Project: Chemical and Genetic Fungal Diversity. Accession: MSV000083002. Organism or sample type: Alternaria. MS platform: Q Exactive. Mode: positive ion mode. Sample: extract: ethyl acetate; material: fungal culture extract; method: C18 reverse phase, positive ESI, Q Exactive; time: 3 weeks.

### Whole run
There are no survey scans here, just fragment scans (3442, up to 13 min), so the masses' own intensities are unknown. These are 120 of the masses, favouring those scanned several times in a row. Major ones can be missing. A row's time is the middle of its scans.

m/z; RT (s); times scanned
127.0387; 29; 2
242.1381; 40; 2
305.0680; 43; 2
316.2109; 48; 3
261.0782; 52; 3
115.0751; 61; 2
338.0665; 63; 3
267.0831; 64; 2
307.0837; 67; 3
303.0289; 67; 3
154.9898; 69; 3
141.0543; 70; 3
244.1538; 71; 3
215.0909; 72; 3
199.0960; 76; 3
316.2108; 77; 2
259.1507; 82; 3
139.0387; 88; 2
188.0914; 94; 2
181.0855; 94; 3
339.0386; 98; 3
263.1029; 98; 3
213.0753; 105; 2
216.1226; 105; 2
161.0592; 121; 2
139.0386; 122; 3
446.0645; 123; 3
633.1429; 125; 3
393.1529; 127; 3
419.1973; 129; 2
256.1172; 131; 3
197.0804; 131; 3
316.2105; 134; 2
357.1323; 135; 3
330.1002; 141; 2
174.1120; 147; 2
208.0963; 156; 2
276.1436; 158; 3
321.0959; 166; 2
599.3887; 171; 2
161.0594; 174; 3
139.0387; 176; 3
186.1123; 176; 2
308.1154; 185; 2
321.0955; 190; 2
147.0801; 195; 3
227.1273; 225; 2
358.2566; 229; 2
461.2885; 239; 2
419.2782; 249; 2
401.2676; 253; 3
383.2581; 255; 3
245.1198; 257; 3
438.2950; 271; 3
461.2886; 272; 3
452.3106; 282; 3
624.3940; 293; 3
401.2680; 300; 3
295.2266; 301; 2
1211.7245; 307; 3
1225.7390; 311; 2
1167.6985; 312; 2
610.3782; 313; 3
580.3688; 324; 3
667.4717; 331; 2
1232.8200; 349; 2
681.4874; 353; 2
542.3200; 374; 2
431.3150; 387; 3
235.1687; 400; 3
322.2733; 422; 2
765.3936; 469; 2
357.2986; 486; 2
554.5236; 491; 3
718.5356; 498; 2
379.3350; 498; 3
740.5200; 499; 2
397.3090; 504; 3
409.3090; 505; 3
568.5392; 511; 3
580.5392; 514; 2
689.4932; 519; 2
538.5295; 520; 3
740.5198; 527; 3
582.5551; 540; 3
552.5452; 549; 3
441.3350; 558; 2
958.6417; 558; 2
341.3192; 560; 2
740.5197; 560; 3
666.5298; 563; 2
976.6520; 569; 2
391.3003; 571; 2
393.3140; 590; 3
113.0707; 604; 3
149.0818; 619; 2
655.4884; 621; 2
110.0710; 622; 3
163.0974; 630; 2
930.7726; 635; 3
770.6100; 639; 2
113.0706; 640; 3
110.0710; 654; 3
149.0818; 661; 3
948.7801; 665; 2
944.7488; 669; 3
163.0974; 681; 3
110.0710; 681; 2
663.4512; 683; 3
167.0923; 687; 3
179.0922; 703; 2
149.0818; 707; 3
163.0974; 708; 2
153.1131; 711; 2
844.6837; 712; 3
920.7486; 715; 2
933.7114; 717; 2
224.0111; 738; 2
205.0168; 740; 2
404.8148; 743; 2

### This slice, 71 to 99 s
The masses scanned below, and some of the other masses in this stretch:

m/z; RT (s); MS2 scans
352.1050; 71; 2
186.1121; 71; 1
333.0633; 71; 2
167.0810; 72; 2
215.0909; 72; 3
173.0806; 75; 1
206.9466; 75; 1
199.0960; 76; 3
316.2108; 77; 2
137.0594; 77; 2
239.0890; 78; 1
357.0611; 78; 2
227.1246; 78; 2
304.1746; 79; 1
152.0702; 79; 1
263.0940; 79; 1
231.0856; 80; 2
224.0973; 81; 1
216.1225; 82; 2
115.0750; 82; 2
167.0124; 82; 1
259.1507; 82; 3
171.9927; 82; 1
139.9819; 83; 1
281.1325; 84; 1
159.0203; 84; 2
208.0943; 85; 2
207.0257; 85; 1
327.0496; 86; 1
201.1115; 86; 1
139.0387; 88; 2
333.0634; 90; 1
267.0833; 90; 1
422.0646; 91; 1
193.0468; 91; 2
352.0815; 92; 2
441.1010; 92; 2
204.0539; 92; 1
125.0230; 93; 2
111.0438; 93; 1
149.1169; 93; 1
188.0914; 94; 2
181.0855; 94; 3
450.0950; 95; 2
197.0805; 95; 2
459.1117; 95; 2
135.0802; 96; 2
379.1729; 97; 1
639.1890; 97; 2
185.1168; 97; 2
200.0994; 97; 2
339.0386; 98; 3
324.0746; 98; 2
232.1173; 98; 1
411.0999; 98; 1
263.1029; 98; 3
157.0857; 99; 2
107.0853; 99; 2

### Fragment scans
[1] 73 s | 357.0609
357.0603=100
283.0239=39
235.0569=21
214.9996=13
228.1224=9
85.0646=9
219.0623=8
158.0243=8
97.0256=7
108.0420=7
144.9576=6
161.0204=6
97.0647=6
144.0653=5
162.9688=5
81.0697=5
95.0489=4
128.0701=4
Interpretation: Small ions: 144.0653 C6H10NO3+, 97.0647 C6H9O+, 95.0489 C6H7O+, 85.0646 C5H9O+, 81.0697 C6H9+. No confident formula. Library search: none.

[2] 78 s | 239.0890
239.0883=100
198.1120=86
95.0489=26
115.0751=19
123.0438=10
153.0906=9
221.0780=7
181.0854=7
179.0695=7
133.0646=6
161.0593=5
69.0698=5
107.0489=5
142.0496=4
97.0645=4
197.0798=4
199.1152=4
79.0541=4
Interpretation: Best ion formula, uncertain: C10H16NaO5+. This ion alone may not settle the call.

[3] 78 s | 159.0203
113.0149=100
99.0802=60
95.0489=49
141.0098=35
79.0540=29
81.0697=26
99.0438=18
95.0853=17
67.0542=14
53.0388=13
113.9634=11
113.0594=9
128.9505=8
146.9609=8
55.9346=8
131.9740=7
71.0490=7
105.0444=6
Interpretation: Neutral losses: H2O to 141.0098, CH2O2 to 113.0149. C7H8ClO2+; most likely C7H7ClO2 as [M+H]+. No structure assigned. Confidence 0.82.
Chance of each structure for C7H7ClO2 [M+H]+: O=C(O)C=CC=CC=CCl (in silico), p=0.13 | none of these, p=0.87

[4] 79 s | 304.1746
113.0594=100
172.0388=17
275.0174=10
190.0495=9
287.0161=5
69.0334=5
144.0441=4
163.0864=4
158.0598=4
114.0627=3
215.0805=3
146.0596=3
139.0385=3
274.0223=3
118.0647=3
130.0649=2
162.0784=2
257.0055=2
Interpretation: Likely C=C(C)C(=O)OCCOCCOCCOC(=O)C(=C)C (C14H22O6, [M+NH4]+). Confidence 0.71.
Chance of each structure for C14H22O6 [M+NH4]+: C=C(C)C(=O)OCCOCCOCCOC(=O)C(=C)C, p=0.71 | none of these, p=0.29

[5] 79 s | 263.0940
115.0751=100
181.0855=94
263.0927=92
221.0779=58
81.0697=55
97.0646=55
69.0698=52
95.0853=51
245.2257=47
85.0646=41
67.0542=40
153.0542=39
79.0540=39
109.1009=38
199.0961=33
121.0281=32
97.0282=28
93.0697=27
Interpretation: Small ions: 115.0751 C6H11O2+, 97.0646 C6H9O+, 95.0853 C7H11+, 81.0697 C6H9+, 69.0698 C5H9+. No confident formula. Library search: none.

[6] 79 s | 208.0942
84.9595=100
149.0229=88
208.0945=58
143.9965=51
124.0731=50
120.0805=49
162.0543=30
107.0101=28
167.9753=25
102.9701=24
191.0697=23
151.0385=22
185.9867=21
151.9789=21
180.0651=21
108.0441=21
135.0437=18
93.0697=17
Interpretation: Best ion formula, uncertain: C9H15NNaO3+. This ion alone may not settle the call.

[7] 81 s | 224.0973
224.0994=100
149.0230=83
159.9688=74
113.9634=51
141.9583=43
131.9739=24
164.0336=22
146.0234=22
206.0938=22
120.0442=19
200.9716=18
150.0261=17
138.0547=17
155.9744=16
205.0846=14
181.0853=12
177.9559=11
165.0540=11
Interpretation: No confident formula. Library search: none.

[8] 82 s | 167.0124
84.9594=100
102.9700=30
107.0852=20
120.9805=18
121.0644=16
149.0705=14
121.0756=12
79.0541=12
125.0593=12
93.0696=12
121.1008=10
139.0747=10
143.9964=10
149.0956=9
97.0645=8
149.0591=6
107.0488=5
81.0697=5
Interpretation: Probably not a sample metabolite as such: calcium adduct ion, CaC5H7N2O2+. A better scan would help confirm this. Confidence 0.87.

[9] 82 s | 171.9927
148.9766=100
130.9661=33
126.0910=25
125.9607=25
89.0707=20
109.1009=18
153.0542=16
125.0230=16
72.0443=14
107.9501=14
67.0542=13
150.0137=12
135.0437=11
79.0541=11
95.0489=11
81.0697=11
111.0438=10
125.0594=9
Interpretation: Probably not a sample metabolite as such: iron adduct ion, FeC4H8N2O2+. A better scan would help confirm this. Confidence 0.69.

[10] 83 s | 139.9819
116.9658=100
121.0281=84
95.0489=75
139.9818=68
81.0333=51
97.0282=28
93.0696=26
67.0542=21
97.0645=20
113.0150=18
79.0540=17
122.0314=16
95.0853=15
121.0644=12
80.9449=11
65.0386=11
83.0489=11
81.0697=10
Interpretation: No confident formula. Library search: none.

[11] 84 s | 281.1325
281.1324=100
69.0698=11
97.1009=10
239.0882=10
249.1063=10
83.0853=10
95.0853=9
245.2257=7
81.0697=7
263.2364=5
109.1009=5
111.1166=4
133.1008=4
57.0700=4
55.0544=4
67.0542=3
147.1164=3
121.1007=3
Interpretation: Neutral losses: CH4O to 249.1063. C9H18N6NaO3+; most likely C9H18N6O3 as [M+Na]+. No structure assigned. This ion alone may not settle the call. Confidence 0.90.

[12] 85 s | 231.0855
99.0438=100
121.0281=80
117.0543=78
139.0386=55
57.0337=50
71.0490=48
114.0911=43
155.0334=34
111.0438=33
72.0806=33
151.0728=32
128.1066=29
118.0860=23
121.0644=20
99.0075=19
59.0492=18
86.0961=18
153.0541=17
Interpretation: Neutral losses: C5H8O4 to 99.0438. Small ions: 139.0386 C7H7O3+, 117.0543 C5H9O3+, 99.0438 C5H7O2+, 71.0490 C4H7O+, 57.0337 C3H5O+. No confident formula. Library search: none.

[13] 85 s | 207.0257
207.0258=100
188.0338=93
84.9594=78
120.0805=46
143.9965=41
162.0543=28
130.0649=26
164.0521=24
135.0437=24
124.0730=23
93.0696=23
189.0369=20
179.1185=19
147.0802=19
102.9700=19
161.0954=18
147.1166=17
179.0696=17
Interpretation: No confident formula. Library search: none.

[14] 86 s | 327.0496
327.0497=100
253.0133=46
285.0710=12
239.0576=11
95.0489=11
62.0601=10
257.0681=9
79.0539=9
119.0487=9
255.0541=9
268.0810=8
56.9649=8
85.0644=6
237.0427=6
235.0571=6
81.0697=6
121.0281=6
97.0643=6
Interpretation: Likely metal adduct ion. Confidence 0.55.

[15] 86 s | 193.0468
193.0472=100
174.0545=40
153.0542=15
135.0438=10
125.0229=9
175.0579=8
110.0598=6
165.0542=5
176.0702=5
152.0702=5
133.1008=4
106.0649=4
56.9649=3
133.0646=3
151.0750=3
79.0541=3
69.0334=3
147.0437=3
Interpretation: Ion formula C8H10NaO4+; adduct and structure open. This ion alone may not settle the call.

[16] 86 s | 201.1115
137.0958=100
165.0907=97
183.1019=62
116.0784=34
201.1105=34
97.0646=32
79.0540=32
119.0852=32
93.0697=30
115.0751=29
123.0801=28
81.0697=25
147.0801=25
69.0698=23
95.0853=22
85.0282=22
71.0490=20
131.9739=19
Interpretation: Fragment formulas: 183.1019 C10H15O3+, 165.0907 C10H13O2+, 137.0958 C9H13O+. Ion formula C10H17O4+; adduct and structure open. Confidence 1.00.

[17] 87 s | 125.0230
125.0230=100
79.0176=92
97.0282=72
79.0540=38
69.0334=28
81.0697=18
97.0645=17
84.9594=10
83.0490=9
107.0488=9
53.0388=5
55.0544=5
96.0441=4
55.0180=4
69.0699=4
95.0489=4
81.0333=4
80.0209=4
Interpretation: Neutral losses: CO to 97.0282, CH2O2 to 79.0176. Peaks explained: 97.0282 C5H5O2+, 79.0176 C5H3O+. C6H5O3+; most likely C6H4O3 as [M+H]+. No structure assigned. Confidence 0.76.
Chance of each structure for C6H4O3 [M+H]+: 2,5-Furandicarboxaldehyde, O=Cc1ccc(C=O)o1, p=0.03 | 6-oxopyran-3-carbaldehyde, O=Cc1ccc(=O)oc1, p=0.03 | 2-(5-oxofuran-2-ylidene)acetaldehyde, O=CC=C1C=CC(=O)O1, p=0.03 | 7,8-dioxabicyclo[4.2.0]octa-1,3,5-trien-2-ol, Oc1cccc2ooc12, p=0.03 | none of these, p=0.88

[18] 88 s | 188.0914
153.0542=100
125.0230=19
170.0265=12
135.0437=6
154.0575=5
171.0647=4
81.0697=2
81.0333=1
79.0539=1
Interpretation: C8H14NO4+; most likely C8H10O4 as [M+NH4]+. No structure assigned. Confidence 0.99.

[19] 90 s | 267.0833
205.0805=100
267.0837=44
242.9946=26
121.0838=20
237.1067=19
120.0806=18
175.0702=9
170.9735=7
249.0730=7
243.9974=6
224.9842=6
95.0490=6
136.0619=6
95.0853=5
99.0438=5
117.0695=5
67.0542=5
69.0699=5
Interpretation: Small ions: 136.0619 C5H6N5+, 120.0806 C8H10N+, 99.0438 C5H7O2+, 95.0853 C7H11+, 95.0490 C6H7O+. Possible markers: 120.0806 (phenylalanine immonium). Ranked ion formulas (unconfirmed): C9H11N6O4+, score 0.59. Top candidate: [M+H]+ of C9H10N6O4. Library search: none.

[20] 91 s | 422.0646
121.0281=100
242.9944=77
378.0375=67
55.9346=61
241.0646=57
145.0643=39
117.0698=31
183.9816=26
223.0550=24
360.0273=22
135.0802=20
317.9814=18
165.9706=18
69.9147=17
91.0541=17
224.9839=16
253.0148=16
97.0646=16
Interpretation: Small ions: 135.0802 C9H11O+, 117.0698 C9H9+, 97.0646 C6H9O+, 91.0541 C7H7+. Possible markers: 91.0541 (benzyl or tropylium). Ranked ion formulas (unconfirmed): C17H16N3O8S+, score 0.15. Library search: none.

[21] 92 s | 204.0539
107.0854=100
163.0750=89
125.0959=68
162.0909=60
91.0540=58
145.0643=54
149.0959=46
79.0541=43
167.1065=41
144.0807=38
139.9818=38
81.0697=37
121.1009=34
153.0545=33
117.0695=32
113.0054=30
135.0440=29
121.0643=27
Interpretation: Small ions: 125.0959 C8H13O+. No confident formula. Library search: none.

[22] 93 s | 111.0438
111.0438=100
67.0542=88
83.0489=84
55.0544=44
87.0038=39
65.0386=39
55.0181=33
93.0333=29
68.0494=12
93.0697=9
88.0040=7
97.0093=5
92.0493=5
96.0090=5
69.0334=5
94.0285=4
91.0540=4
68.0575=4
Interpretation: Ion formula C6H7O2+; adduct and structure open. Confidence 1.00.

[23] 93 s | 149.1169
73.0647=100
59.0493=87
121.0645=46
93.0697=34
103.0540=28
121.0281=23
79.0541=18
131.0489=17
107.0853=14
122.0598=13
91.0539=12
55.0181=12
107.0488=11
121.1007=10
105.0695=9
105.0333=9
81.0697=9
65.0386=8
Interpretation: C7H17O3+; most likely C7H16O3 as [M+H]+. No structure assigned. Confidence 0.93. Likely class: Organooxygen compounds.

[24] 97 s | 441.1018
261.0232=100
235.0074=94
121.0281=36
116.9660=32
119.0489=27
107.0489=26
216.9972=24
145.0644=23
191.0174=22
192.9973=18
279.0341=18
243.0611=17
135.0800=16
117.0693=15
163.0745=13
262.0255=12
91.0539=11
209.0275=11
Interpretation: Likely metal adduct ion. Confidence 0.51.

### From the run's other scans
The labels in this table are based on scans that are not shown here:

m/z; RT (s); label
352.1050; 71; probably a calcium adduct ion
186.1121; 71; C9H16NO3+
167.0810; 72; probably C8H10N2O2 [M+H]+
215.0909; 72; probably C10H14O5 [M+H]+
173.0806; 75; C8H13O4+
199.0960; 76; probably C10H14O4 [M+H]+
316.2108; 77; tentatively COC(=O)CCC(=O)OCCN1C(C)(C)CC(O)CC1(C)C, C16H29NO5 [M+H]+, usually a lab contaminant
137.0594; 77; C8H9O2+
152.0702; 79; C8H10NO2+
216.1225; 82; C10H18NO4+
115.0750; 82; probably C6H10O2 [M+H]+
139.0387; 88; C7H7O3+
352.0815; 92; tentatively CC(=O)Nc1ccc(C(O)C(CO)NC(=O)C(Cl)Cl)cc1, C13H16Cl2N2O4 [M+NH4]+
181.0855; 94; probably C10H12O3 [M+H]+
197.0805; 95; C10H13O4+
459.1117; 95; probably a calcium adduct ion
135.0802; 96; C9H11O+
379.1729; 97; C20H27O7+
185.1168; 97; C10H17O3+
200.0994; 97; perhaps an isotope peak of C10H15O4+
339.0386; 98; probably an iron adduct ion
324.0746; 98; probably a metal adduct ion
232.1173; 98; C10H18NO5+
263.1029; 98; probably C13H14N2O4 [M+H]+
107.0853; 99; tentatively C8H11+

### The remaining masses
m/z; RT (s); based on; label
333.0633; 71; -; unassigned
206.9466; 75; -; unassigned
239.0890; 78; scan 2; tentatively C10H16NaO5+
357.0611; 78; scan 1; unassigned
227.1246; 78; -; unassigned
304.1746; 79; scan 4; likely C=C(C)C(=O)OCCOCCOCCOC(=O)C(=C)C, C14H22O6 [M+NH4]+, usually a lab contaminant
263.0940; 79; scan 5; unassigned
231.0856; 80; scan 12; unassigned
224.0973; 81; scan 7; unassigned
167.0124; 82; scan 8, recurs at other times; probably a calcium adduct ion (perhaps background, or a peak's tail)
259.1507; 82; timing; probably [M+H]+ of the molecule that gives 281.1325 (C9H18N6O3)
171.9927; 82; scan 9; probably an iron adduct ion
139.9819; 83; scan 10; unassigned
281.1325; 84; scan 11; probably C9H18N6O3 [M+Na]+
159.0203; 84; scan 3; probably C7H7ClO2 [M+H]+
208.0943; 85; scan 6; tentatively C9H15NNaO3+
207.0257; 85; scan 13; unassigned
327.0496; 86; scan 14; probably a metal adduct ion
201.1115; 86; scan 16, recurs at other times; C10H17O4+ (perhaps background, or a peak's tail)
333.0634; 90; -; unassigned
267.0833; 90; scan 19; unassigned
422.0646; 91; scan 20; unassigned
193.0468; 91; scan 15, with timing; probably [M+Na]+ of the molecule that gives 188.0914 (C8H10O4)
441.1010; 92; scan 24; probably a metal adduct ion
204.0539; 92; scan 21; unassigned
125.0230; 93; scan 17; probably C6H4O3 [M+H]+
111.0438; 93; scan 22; C6H7O2+
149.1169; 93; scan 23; probably C7H16O3 [M+H]+
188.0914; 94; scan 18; probably C8H10O4 [M+NH4]+
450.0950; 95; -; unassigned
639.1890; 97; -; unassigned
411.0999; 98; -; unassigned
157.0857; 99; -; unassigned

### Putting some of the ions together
- At 84 s, 2 masses probably come from one molecule, C9H18N6O3: 281.1325 [M+Na]+ and 259.1507 [M+H]+.
- At 94 s, 2 masses probably come from one molecule, C8H10O4: 188.0914 [M+NH4]+ and 193.0468 [M+Na]+.